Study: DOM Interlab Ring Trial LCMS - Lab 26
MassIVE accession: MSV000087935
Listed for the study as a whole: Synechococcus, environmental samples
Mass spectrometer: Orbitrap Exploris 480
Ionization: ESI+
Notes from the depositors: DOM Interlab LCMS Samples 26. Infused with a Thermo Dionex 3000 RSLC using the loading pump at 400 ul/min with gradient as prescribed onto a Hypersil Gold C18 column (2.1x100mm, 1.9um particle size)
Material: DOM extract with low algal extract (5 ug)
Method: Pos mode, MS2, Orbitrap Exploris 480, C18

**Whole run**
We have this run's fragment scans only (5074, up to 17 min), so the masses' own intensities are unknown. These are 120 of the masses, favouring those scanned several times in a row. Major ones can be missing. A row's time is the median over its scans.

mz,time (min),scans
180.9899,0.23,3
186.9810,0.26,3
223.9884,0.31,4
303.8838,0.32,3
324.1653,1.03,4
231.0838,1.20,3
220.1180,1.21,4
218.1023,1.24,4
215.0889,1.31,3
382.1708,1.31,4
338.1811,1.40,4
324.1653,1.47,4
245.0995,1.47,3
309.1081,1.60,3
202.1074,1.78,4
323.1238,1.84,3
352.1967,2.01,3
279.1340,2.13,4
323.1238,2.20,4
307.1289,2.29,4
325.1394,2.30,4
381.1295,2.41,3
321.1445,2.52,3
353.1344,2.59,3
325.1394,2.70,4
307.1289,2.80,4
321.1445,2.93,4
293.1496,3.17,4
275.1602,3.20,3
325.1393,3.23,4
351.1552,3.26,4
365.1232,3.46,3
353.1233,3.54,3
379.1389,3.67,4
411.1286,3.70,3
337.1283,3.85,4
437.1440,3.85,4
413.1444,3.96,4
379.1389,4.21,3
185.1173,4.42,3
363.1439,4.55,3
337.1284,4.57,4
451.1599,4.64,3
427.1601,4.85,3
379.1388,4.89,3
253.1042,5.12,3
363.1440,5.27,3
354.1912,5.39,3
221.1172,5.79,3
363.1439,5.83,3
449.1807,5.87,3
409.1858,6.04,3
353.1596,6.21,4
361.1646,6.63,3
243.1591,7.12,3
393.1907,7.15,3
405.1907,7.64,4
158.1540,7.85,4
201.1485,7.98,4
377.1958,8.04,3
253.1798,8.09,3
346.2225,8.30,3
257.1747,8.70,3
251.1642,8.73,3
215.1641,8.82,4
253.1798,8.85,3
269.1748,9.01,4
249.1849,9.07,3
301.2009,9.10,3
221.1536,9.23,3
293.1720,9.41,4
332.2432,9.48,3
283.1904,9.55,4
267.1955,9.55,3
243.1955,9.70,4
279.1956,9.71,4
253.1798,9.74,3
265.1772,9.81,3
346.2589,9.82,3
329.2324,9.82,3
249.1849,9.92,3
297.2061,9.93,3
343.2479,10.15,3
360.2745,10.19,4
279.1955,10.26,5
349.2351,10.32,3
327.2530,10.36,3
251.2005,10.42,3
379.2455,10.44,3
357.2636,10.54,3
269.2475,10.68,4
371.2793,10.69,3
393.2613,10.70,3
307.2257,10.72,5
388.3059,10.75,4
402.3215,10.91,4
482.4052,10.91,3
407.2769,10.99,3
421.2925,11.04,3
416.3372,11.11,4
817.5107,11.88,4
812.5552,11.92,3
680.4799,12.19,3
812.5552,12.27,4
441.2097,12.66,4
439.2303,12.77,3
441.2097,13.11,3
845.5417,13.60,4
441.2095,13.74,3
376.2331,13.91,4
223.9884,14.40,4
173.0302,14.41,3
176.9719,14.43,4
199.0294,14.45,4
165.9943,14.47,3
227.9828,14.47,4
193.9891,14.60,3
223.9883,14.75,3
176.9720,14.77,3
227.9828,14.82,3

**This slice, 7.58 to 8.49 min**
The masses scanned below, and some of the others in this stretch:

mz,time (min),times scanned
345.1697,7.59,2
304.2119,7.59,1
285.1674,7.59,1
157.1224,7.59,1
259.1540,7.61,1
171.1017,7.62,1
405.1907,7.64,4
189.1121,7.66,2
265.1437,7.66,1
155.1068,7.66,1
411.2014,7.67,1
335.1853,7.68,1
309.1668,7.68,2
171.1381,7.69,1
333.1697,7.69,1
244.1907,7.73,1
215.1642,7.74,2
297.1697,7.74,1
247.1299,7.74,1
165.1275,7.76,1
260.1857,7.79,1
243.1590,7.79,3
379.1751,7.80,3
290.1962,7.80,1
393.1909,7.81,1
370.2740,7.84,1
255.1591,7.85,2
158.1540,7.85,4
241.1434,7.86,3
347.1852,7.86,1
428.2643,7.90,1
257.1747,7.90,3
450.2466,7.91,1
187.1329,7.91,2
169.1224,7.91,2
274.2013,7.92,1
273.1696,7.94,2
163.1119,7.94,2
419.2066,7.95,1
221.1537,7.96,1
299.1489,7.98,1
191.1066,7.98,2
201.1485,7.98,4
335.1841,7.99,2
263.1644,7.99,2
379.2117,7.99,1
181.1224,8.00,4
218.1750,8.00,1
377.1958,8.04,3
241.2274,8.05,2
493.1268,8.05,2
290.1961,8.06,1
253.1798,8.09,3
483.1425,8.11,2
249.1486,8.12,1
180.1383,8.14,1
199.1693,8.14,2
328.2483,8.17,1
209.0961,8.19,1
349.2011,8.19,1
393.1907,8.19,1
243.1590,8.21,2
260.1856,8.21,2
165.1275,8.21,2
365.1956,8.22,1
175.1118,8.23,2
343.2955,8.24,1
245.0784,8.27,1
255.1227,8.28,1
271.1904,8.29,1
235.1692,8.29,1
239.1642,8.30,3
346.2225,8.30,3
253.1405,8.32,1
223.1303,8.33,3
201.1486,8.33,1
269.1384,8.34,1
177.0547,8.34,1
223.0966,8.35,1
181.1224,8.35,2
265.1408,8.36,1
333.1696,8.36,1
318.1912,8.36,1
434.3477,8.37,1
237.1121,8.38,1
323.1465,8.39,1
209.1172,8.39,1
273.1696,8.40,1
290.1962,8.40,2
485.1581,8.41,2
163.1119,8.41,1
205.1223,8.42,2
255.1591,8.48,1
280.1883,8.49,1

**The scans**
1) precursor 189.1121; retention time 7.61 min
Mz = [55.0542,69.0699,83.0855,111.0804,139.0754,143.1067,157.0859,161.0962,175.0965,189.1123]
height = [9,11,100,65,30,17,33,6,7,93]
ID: The ion is C9H17O4+. (p = 1.00).
Peak assignments: 55.0542 C4H7+ loss of C5H10O4; 69.0699 C5H9+ loss of C4H8O4; 83.0855 C6H11+ loss of C3H6O4; 111.0804 C7H11O+ loss of C2H6O3; 139.0754 C8H11O2+; 143.1067 C8H15O2+ loss of CH2O2; 157.0859 C8H13O3+ loss of CH4O; 175.0965 C8H15O4+ loss of CH2; 189.1123 C9H17O4+ (precursor)

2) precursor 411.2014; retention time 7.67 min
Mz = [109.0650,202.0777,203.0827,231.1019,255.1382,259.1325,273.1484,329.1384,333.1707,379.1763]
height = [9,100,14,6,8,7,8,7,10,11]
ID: Tentative composition C21H31O8+. (p = 0.65).
Peak assignments: 109.0650 C7H9O+; 231.1019 C14H15O3+ loss of C7H16O5; 259.1325 C16H19O3+ loss of C5H12O5; 273.1484 C17H21O3+ loss of C4H10O5; 329.1384 C19H21O5+

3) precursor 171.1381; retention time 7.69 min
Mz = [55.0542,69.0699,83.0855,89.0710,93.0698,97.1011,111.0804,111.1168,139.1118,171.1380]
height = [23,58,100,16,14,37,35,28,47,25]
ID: C10H19O2+; most likely C10H18O2 as [M+H]+. No structure assigned. (p = 0.89).
Peak assignments: 55.0542 C4H7+ loss of C6H12O2; 69.0699 C5H9+ loss of C5H10O2; 83.0855 C6H11+ loss of C4H8O2; 93.0698 C7H9+; 97.1011 C7H13+ loss of C3H6O2; 111.0804 C7H11O+ loss of C3H8O; 111.1168 C8H15+ loss of C2H4O2; 139.1118 C9H15O+ loss of CH4O; 171.1380 C10H19O2+ (precursor)

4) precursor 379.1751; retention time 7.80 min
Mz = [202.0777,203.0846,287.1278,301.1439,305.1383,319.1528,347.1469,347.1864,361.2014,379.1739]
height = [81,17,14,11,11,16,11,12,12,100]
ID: C20H27O7+; most likely C20H26O7 as [M+H]+. No structure assigned. (p = 0.83).
Peak assignments: 287.1278 C17H19O4+ loss of C3H8O3; 301.1439 C18H21O4+ loss of C2H6O3; 305.1383 C17H21O5+ loss of C3H6O2; 379.1739 C20H27O7+ (precursor)

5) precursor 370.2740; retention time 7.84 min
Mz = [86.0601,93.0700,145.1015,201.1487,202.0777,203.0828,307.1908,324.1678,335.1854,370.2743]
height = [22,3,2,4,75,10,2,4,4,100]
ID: By mass alone: 86.0601 C4H8NO+. Candidate ion formulas, none certain: C24H36NO2+, score 0.78. Top candidate: [M+H]+ of C24H35NO2.

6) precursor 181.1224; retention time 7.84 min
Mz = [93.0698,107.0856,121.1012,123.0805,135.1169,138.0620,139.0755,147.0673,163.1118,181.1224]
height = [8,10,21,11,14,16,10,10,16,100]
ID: C11H17O2+; most likely C11H16O2 as [M+H]+. No structure assigned. (p = 0.77).
Peak assignments: 93.0698 C7H9+ loss of C4H8O2; 107.0856 C8H11+ loss of C3H6O2; 121.1012 C9H13+ loss of C2H4O2; 135.1169 C10H15+ loss of CH2O2; 139.0755 C8H11O2+ loss of C3H6; 163.1118 C11H15O+ loss of H2O; 181.1224 C11H17O2+ (precursor)

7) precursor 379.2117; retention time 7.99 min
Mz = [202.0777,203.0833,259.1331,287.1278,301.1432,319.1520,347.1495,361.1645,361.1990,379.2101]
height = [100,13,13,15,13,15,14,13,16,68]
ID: The ion is C21H31O6+. (p = 0.91).
Peak assignments: 259.1331 C16H19O3+ loss of C5H12O3; 301.1432 C18H21O4+; 379.2101 C21H31O6+ (precursor)

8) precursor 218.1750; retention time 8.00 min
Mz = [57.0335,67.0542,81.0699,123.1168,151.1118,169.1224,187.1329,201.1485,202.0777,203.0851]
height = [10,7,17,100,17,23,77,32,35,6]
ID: C11H24NO3+; most likely C11H20O3 as [M+NH4]+. No structure assigned. (p = 0.97).
Peak assignments: 57.0335 C3H5O+ loss of C8H19NO2; 67.0542 C5H7+; 81.0699 C6H9+; 123.1168 C9H15+; 151.1118 C10H15O+; 169.1224 C10H17O2+; 187.1329 C10H19O3+ loss of CH5N; 201.1485 C11H21O3+ loss of NH3

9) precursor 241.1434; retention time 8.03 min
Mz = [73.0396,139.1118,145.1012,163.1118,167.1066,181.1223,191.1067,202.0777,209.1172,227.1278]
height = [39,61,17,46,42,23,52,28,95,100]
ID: The ion is C13H21O4+. (p = 1.00).
Peak assignments: 139.1118 C9H15O+ loss of C4H6O3; 145.1012 C11H13+; 163.1118 C11H15O+ loss of C2H6O3; 167.1066 C10H15O2+ loss of C3H6O2; 181.1223 C11H17O2+ loss of C2H4O2; 191.1067 C12H15O2+; 209.1172 C12H17O3+ loss of CH4O; 227.1278 C12H19O4+ loss of CH2

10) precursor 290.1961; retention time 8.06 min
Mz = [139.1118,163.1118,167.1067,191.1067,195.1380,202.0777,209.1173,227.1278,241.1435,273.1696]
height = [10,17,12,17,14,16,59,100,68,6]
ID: C14H28NO5+; most likely C14H24O5 as [M+NH4]+. No structure assigned. (p = 0.99).
Peak assignments: 139.1118 C9H15O+ loss of C5H13NO4; 163.1118 C11H15O+; 191.1067 C12H15O2+; 195.1380 C12H19O2+; 209.1173 C12H17O3+; 227.1278 C12H19O4+; 241.1435 C13H21O4+; 273.1696 C14H25O5+ loss of NH3

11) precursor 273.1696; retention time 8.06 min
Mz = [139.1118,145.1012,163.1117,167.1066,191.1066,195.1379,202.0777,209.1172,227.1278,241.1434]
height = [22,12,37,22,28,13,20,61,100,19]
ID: C14H25O5+; most likely C14H24O5 as [M+H]+. No structure assigned. (p = 0.99).
Peak assignments: 139.1118 C9H15O+ loss of C5H10O4; 145.1012 C11H13+; 163.1117 C11H15O+; 167.1066 C10H15O2+ loss of C4H10O3; 191.1066 C12H15O2+; 195.1379 C12H19O2+ loss of C2H6O3; 209.1172 C12H17O3+; 227.1278 C12H19O4+ loss of C2H6O; 241.1434 C13H21O4+ loss of CH4O

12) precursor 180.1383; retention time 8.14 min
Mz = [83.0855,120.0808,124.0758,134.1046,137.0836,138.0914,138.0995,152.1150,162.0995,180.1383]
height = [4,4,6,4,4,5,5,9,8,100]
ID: The ion is C11H18NO+.

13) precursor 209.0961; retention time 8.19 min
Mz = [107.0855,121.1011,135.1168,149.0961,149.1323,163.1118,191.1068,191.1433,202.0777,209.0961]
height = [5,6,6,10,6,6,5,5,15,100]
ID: Tentative composition C15H13O+.

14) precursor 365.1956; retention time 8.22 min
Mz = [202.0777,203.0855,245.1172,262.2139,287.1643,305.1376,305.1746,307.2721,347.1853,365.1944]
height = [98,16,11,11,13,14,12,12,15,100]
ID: Tentative composition C20H29O6+.

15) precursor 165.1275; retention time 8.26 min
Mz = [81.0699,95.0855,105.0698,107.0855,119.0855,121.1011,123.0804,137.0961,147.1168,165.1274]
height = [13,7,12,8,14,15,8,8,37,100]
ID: The ion is C11H17O+. (p = 1.00).
Peak assignments: 81.0699 C6H9+ loss of C5H8O; 95.0855 C7H11+ loss of C4H6O; 105.0698 C8H9+ loss of C3H8O; 107.0855 C8H11+ loss of C3H6O; 119.0855 C9H11+ loss of C2H6O; 121.1011 C9H13+ loss of C2H4O; 137.0961 C9H13O+ loss of C2H4; 147.1168 C11H15+ loss of H2O; 165.1274 C11H17O+ (precursor)

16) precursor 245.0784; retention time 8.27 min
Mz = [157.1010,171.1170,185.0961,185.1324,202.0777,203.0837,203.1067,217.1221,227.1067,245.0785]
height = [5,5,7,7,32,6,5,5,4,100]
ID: The ion is C12H14NaO4+. This ion alone may not settle the call.

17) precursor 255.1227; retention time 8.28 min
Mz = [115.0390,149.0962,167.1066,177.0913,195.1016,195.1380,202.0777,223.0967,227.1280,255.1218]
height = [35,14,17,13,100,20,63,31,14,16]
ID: C13H19O5+; most likely C13H18O5 as [M+H]+. No structure assigned. (p = 0.81).
Peak assignments: 115.0390 C5H7O3+ loss of C8H12O2; 149.0962 C10H13O+ loss of C3H6O4; 167.1066 C10H15O2+ loss of C3H4O3; 177.0913 C11H13O2+ loss of C2H6O3; 195.1016 C11H15O3+ loss of C2H4O2; 223.0967 C12H15O4+ loss of CH4O; 227.1280 C12H19O4+ loss of CO; 255.1218 C13H19O5+ (precursor)

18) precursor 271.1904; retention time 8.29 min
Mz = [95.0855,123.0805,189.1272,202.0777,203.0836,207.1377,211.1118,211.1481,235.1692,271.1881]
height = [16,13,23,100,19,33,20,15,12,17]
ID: C15H27O4+; most likely C15H26O4 as [M+H]+. No structure assigned.

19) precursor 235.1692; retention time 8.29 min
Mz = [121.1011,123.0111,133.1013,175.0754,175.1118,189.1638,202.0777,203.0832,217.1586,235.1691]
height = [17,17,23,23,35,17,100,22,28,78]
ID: Appears at about the same time as scan 18, and the two masses fit one molecule, C15H26O4, as [M+H]+ there and [M+H-2H2O]+ here. So this ion is probably C15H23O2+.
Peak assignments: 121.1011 C9H13+ loss of C6H10O2; 133.1013 C10H13+ loss of C5H10O2; 175.1118 C12H15O+ loss of C3H8O; 189.1638 C14H21+ loss of CH2O2; 217.1586 C15H21O+ loss of H2O; 235.1691 C15H23O2+ (precursor)

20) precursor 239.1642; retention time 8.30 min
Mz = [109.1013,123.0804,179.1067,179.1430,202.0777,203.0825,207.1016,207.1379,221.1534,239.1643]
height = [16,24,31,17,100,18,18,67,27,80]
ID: The ion is C14H23O3+. (p = 1.00).
Peak assignments: 109.1013 C8H13+ loss of C6H10O3; 179.1067 C11H15O2+ loss of C3H8O; 179.1430 C12H19O+ loss of C2H4O2; 207.1379 C13H19O2+ loss of CH4O; 221.1534 C14H21O2+ loss of H2O; 239.1643 C14H23O3+ (precursor)

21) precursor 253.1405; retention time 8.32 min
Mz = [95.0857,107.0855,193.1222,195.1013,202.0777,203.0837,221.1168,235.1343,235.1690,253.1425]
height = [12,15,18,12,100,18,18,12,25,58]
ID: By mass alone: 95.0857 C7H11+.

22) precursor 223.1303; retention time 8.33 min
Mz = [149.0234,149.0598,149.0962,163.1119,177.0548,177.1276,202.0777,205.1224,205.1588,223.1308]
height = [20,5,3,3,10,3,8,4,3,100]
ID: The ion is C11H20NaO3+. This ion alone may not settle the call.

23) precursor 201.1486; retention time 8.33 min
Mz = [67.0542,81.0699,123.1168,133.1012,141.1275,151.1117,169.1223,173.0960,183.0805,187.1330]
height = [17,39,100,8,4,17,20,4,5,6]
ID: C11H21O3+; most likely C11H20O3 as [M+H]+. No structure assigned. (p = 0.95).
Peak assignments: 67.0542 C5H7+ loss of C6H14O3; 81.0699 C6H9+ loss of C5H12O3; 123.1168 C9H15+ loss of C2H6O3; 133.1012 C10H13+; 151.1117 C10H15O+; 169.1223 C10H17O2+ loss of CH4O; 187.1330 C10H19O3+ loss of CH2

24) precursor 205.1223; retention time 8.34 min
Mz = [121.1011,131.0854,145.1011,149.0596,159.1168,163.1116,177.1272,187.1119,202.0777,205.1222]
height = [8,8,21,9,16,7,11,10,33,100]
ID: The ion is C13H17O2+. (p = 1.00).
Peak assignments: 121.1011 C9H13+ loss of C4H4O2; 131.0854 C10H11+ loss of C3H6O2; 145.1011 C11H13+ loss of C2H4O2; 149.0596 C9H9O2+ loss of C4H8; 159.1168 C12H15+ loss of CH2O2; 163.1116 C11H15O+ loss of C2H2O; 177.1272 C12H17O+ loss of CO; 187.1119 C13H15O+ loss of H2O; 205.1222 C13H17O2+ (precursor)

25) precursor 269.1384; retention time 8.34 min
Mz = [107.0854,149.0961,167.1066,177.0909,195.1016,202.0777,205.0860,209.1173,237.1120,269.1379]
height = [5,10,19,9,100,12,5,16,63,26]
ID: The ion is C14H21O5+. (p = 1.00).
Peak assignments: 107.0854 C8H11+ loss of C6H10O5; 149.0961 C10H13O+ loss of C4H8O4; 167.1066 C10H15O2+ loss of C4H6O3; 177.0909 C11H13O2+ loss of C3H8O3; 195.1016 C11H15O3+ loss of C3H6O2; 205.0860 C12H13O3+; 209.1173 C12H17O3+ loss of C2H4O2; 237.1120 C13H17O4+ loss of CH4O; 269.1379 C14H21O5+ (precursor)

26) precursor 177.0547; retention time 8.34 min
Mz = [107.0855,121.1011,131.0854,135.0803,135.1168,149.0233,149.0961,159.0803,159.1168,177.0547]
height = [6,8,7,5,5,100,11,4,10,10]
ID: Tentative composition C10H9O3+. May be an in-source fragment. (p = 0.77).
Peak assignments: 149.0233 C8H5O3+ loss of C2H4; 177.0547 C10H9O3+ (precursor)

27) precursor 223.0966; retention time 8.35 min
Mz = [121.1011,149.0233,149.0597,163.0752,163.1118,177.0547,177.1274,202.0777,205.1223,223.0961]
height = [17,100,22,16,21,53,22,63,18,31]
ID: Tentatively Diethyl phthalate, CCOC(=O)c1ccccc1C(=O)OCC or a related isomer (C12H14O4, [M+H]+). (p = 0.59).
Peak assignments: 121.1011 C9H13+ loss of C3H2O4; 149.0233 C8H5O3+ loss of C4H10O; 149.0597 C9H9O2+ loss of C3H6O2; 163.0752 C10H11O2+ loss of C2H4O2; 177.0547 C10H9O3+ loss of C2H6O; 223.0961 C12H15O4+ (precursor)
Structure candidates for C12H14O4 [M+H]+, most likely first: Diethyl phthalate, CCOC(=O)c1ccccc1C(=O)OCC, p=0.23; other, p=0.77

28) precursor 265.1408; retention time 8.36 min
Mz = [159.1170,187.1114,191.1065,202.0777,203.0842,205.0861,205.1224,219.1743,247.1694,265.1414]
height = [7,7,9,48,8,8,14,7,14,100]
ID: Unassigned.

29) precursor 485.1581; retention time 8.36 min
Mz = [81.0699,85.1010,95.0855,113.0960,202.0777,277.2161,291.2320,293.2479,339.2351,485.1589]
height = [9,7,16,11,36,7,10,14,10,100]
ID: By mass alone: 113.0960 C7H13O+, 95.0855 C7H11+, 85.1010 C6H13+, 81.0699 C6H9+.

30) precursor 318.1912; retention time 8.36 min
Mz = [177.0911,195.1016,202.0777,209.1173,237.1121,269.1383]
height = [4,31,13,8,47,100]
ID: C15H28NO6+; most likely C15H24O6 as [M+NH4]+. No structure assigned. (p = 0.98).
Peak assignments: 209.1173 C12H17O3+; 237.1121 C13H17O4+; 269.1383 C14H21O5+

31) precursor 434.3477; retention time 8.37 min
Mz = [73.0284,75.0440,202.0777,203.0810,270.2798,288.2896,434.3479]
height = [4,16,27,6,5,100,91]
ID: The ion is C23H48NO6+. This scan alone may not settle the call. (p = 0.94).
Peak assignments: 75.0440 C3H7O2+; 270.2798 C17H36NO+ loss of C6H12O5; 288.2896 C17H38NO2+ loss of C6H10O4; 434.3479 C23H48NO6+ (precursor)

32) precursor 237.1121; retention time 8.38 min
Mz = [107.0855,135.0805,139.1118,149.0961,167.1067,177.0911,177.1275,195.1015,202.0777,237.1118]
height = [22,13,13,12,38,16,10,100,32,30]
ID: The ion is C13H17O4+. (p = 0.99).
Peak assignments: 107.0855 C8H11+ loss of C5H6O4; 135.0805 C9H11O+ loss of C4H6O3; 139.1118 C9H15O+ loss of C4H2O3; 149.0961 C10H13O+ loss of C3H4O3; 167.1067 C10H15O2+ loss of C3H2O2; 177.0911 C11H13O2+ loss of C2H4O2; 195.1015 C11H15O3+ loss of C2H2O; 237.1118 C13H17O4+ (precursor)

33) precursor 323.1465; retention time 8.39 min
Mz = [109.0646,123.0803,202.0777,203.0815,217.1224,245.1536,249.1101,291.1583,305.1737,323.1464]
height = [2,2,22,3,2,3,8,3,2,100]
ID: Tentative composition C15H24NaO6+. This ion alone may not settle the call.

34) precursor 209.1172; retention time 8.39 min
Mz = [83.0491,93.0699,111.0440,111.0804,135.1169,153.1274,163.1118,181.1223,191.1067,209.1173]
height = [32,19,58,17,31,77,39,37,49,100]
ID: The ion is C12H17O3+. (p = 1.00).
Peak assignments: 83.0491 C5H7O+ loss of C7H10O2; 93.0699 C7H9+ loss of C5H8O3; 111.0440 C6H7O2+ loss of C6H10O; 111.0804 C7H11O+ loss of C5H6O2; 135.1169 C10H15+ loss of C2H2O3; 153.1274 C10H17O+ loss of C2O2; 163.1118 C11H15O+ loss of CH2O2; 181.1223 C11H17O2+ loss of CO; 191.1067 C12H15O2+ loss of H2O; 209.1173 C12H17O3+ (precursor)

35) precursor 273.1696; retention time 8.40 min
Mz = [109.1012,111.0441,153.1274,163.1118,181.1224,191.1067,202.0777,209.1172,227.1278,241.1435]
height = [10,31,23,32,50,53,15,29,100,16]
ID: C14H25O5+; most likely C14H24O5 as [M+H]+. No structure assigned. (p = 0.99).
Peak assignments: 109.1012 C8H13+ loss of C6H12O5; 111.0441 C6H7O2+ loss of C8H18O3; 153.1274 C10H17O+ loss of C4H8O4; 163.1118 C11H15O+; 181.1224 C11H17O2+ loss of C3H8O3; 191.1067 C12H15O2+; 209.1172 C12H17O3+; 227.1278 C12H19O4+ loss of C2H6O; 241.1435 C13H21O4+ loss of CH4O

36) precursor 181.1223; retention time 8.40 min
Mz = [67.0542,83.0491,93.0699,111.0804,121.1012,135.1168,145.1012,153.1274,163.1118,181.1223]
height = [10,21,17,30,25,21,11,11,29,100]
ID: The ion is C11H17O2+. (p = 1.00).
Peak assignments: 67.0542 C5H7+ loss of C6H10O2; 83.0491 C5H7O+ loss of C6H10O; 93.0699 C7H9+ loss of C4H8O2; 111.0804 C7H11O+ loss of C4H6O; 121.1012 C9H13+ loss of C2H4O2; 135.1168 C10H15+ loss of CH2O2; 145.1012 C11H13+ loss of 2 H2O; 153.1274 C10H17O+ loss of CO; 163.1118 C11H15O+ loss of H2O; 181.1223 C11H17O2+ (precursor)

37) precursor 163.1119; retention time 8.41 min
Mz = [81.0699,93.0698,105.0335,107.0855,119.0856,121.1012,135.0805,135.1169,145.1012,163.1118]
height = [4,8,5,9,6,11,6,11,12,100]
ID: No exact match. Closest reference: 3-(2-methylpropyl)-3a,4,5,6-tetrahydro-2-benzofuran-1(3h)-one, CC(C)CC1OC(=O)C2=CCCCC21 ([M+H-H2O]+ 177.1274), shifted by -14.0157 (-CH2). That gives C11H15O+. The link is tentative.
Peak assignments: 81.0699 C6H9+ loss of C5H6O; 93.0698 C7H9+ loss of C4H6O; 107.0855 C8H11+ loss of C3H4O; 119.0856 C9H11+ loss of C2H4O; 121.1012 C9H13+ loss of C2H2O; 135.0805 C9H11O+ loss of C2H4; 135.1169 C10H15+ loss of CO; 145.1012 C11H13+ loss of H2O; 163.1118 C11H15O+ (precursor)

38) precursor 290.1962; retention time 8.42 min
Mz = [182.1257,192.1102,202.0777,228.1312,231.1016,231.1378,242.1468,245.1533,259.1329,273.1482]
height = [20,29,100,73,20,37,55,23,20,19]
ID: Appears at about the same time as scan 35, and together they fit one molecule, C14H24O5, as [M+H]+ there and [M+NH4]+ here. The ion is then C14H28NO5+.

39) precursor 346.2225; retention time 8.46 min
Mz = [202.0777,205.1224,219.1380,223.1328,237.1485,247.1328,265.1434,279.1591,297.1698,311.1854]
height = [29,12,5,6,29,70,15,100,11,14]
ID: C17H32NO6+; most likely C17H28O6 as [M+NH4]+. No structure assigned. (p = 0.98).
Peak assignments: 219.1380 C14H19O2+; 237.1485 C14H21O3+; 247.1328 C15H19O3+; 265.1434 C15H21O4+; 279.1591 C16H23O4+; 297.1698 C16H25O5+; 311.1854 C17H27O5+ loss of H2O + NH3

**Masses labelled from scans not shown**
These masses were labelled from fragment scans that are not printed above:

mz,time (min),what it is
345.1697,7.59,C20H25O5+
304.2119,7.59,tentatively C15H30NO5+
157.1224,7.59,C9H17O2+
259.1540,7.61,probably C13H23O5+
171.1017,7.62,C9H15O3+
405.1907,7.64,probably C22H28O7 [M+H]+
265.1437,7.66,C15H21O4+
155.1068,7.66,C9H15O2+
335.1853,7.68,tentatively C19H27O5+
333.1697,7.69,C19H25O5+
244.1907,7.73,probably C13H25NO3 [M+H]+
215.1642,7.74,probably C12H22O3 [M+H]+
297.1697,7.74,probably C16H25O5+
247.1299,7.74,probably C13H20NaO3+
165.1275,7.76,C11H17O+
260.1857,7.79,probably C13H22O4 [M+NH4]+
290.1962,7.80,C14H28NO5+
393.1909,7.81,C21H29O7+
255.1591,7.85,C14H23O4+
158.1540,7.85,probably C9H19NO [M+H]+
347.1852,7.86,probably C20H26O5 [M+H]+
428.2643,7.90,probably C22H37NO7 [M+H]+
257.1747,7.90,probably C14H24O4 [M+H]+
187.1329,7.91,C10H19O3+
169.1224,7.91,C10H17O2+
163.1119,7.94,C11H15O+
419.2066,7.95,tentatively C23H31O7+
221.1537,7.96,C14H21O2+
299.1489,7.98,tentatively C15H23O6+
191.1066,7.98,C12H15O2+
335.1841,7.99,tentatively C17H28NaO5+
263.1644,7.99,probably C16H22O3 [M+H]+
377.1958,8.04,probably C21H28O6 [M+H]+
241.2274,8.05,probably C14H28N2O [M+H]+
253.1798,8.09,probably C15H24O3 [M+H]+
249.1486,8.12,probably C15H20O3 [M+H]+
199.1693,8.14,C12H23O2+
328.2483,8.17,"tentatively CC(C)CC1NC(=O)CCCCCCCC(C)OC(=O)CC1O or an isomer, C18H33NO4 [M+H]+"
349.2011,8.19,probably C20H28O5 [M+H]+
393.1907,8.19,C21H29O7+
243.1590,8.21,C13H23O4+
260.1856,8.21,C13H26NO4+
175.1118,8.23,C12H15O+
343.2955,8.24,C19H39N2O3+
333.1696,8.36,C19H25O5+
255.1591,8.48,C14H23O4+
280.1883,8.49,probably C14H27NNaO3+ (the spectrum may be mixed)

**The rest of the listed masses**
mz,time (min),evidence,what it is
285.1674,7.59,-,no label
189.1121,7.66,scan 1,C9H17O4+
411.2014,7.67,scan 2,tentatively C21H31O8+
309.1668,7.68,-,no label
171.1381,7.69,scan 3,probably C10H18O2 [M+H]+
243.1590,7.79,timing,probably [M+H]+ of the molecule that gives 260.1857 (C13H22O4)
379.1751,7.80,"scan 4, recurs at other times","probably C20H26O7 [M+H]+ (perhaps background, or a peak's tail)"
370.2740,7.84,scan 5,no label
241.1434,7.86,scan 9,C13H21O4+
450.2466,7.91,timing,probably [M+Na]+ of the molecule that gives 428.2643 (C22H37NO7)
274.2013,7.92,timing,probably [M+NH4]+ of the molecule that gives 257.1747 (C14H24O4)
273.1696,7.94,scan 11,probably C14H24O5 [M+H]+
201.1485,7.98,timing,probably [M+H]+ of the molecule that gives 218.1750 (C11H20O3)
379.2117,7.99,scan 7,C21H31O6+
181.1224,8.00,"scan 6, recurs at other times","probably C11H16O2 [M+H]+ (perhaps background, or a peak's tail)"
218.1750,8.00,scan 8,probably C11H20O3 [M+NH4]+
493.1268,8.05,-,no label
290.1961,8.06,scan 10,probably C14H24O5 [M+NH4]+
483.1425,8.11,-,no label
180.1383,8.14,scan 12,probably C11H18NO+
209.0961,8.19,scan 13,tentatively C15H13O+
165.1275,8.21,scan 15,C11H17O+
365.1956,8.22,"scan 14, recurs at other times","tentatively C20H29O6+ (perhaps background, or a peak's tail)"
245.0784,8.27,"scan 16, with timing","probably [M+Na]+ of the molecule that gives 223.0966 (tentatively Diethyl phthalate or an isomer), usually a lab contaminant"
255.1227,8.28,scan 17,probably C13H18O5 [M+H]+
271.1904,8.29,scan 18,probably C15H26O4 [M+H]+
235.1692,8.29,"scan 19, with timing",probably [M+H-2H2O]+ of the molecule that gives 271.1904 (C15H26O4)
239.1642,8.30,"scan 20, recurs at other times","C14H23O3+ (perhaps background, or a peak's tail)"
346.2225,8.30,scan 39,probably C17H28O6 [M+NH4]+
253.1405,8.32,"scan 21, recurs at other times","no label (perhaps background, or a peak's tail)"
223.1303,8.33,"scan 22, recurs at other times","probably C11H20NaO3+ (perhaps background, or a peak's tail)"
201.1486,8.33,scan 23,probably C11H20O3 [M+H]+
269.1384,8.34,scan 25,C14H21O5+
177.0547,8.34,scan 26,tentatively C10H9O3+
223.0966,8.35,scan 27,"tentatively Diethyl phthalate or an isomer, C12H14O4 [M+H]+, usually a lab contaminant"
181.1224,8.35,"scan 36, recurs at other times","C11H17O2+ (perhaps background, or a peak's tail)"
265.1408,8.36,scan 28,no label
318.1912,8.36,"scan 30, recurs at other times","probably C15H24O6 [M+NH4]+ (perhaps background, or a peak's tail)"
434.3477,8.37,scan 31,probably C23H48NO6+
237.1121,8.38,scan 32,C13H17O4+
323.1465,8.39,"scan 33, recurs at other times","tentatively C15H24NaO6+ (perhaps background, or a peak's tail)"
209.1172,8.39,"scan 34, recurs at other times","C12H17O3+ (perhaps background, or a peak's tail)"
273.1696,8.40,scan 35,probably C14H24O5 [M+H]+
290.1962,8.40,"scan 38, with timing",probably [M+NH4]+ of the molecule that gives 273.1696 (C14H24O5)
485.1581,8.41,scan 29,no label
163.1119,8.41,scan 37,C11H15O+
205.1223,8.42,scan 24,C13H17O2+

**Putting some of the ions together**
- At 7.79 min, 2 masses probably come from one molecule, C13H22O4: 260.1857 [M+NH4]+ and 243.1590 [M+H]+.
- At 7.90 min, 2 masses probably come from one molecule, C22H37NO7: 428.2643 [M+H]+ and 450.2466 [M+Na]+.
- At 7.90 min, 2 masses probably come from one molecule, C14H24O4: 257.1747 [M+H]+ and 274.2013 [M+NH4]+.
- At 8.00 min, 2 masses probably come from one molecule, C11H20O3: 218.1750 [M+NH4]+ and 201.1485 [M+H]+.
- At 8.29 min, 2 masses probably come from one molecule, C15H26O4: 271.1904 [M+H]+ and 235.1692 [M+H-2H2O]+.
- At 8.35 min, 2 masses probably come from one molecule, tentatively Diethyl phthalate or an isomer (C12H14O4), usually a lab contaminant: 223.0966 [M+H]+ and 245.0784 [M+Na]+.
- At 8.40 min, 2 masses probably come from one molecule, C14H24O5: 273.1696 [M+H]+ and 290.1962 [M+NH4]+.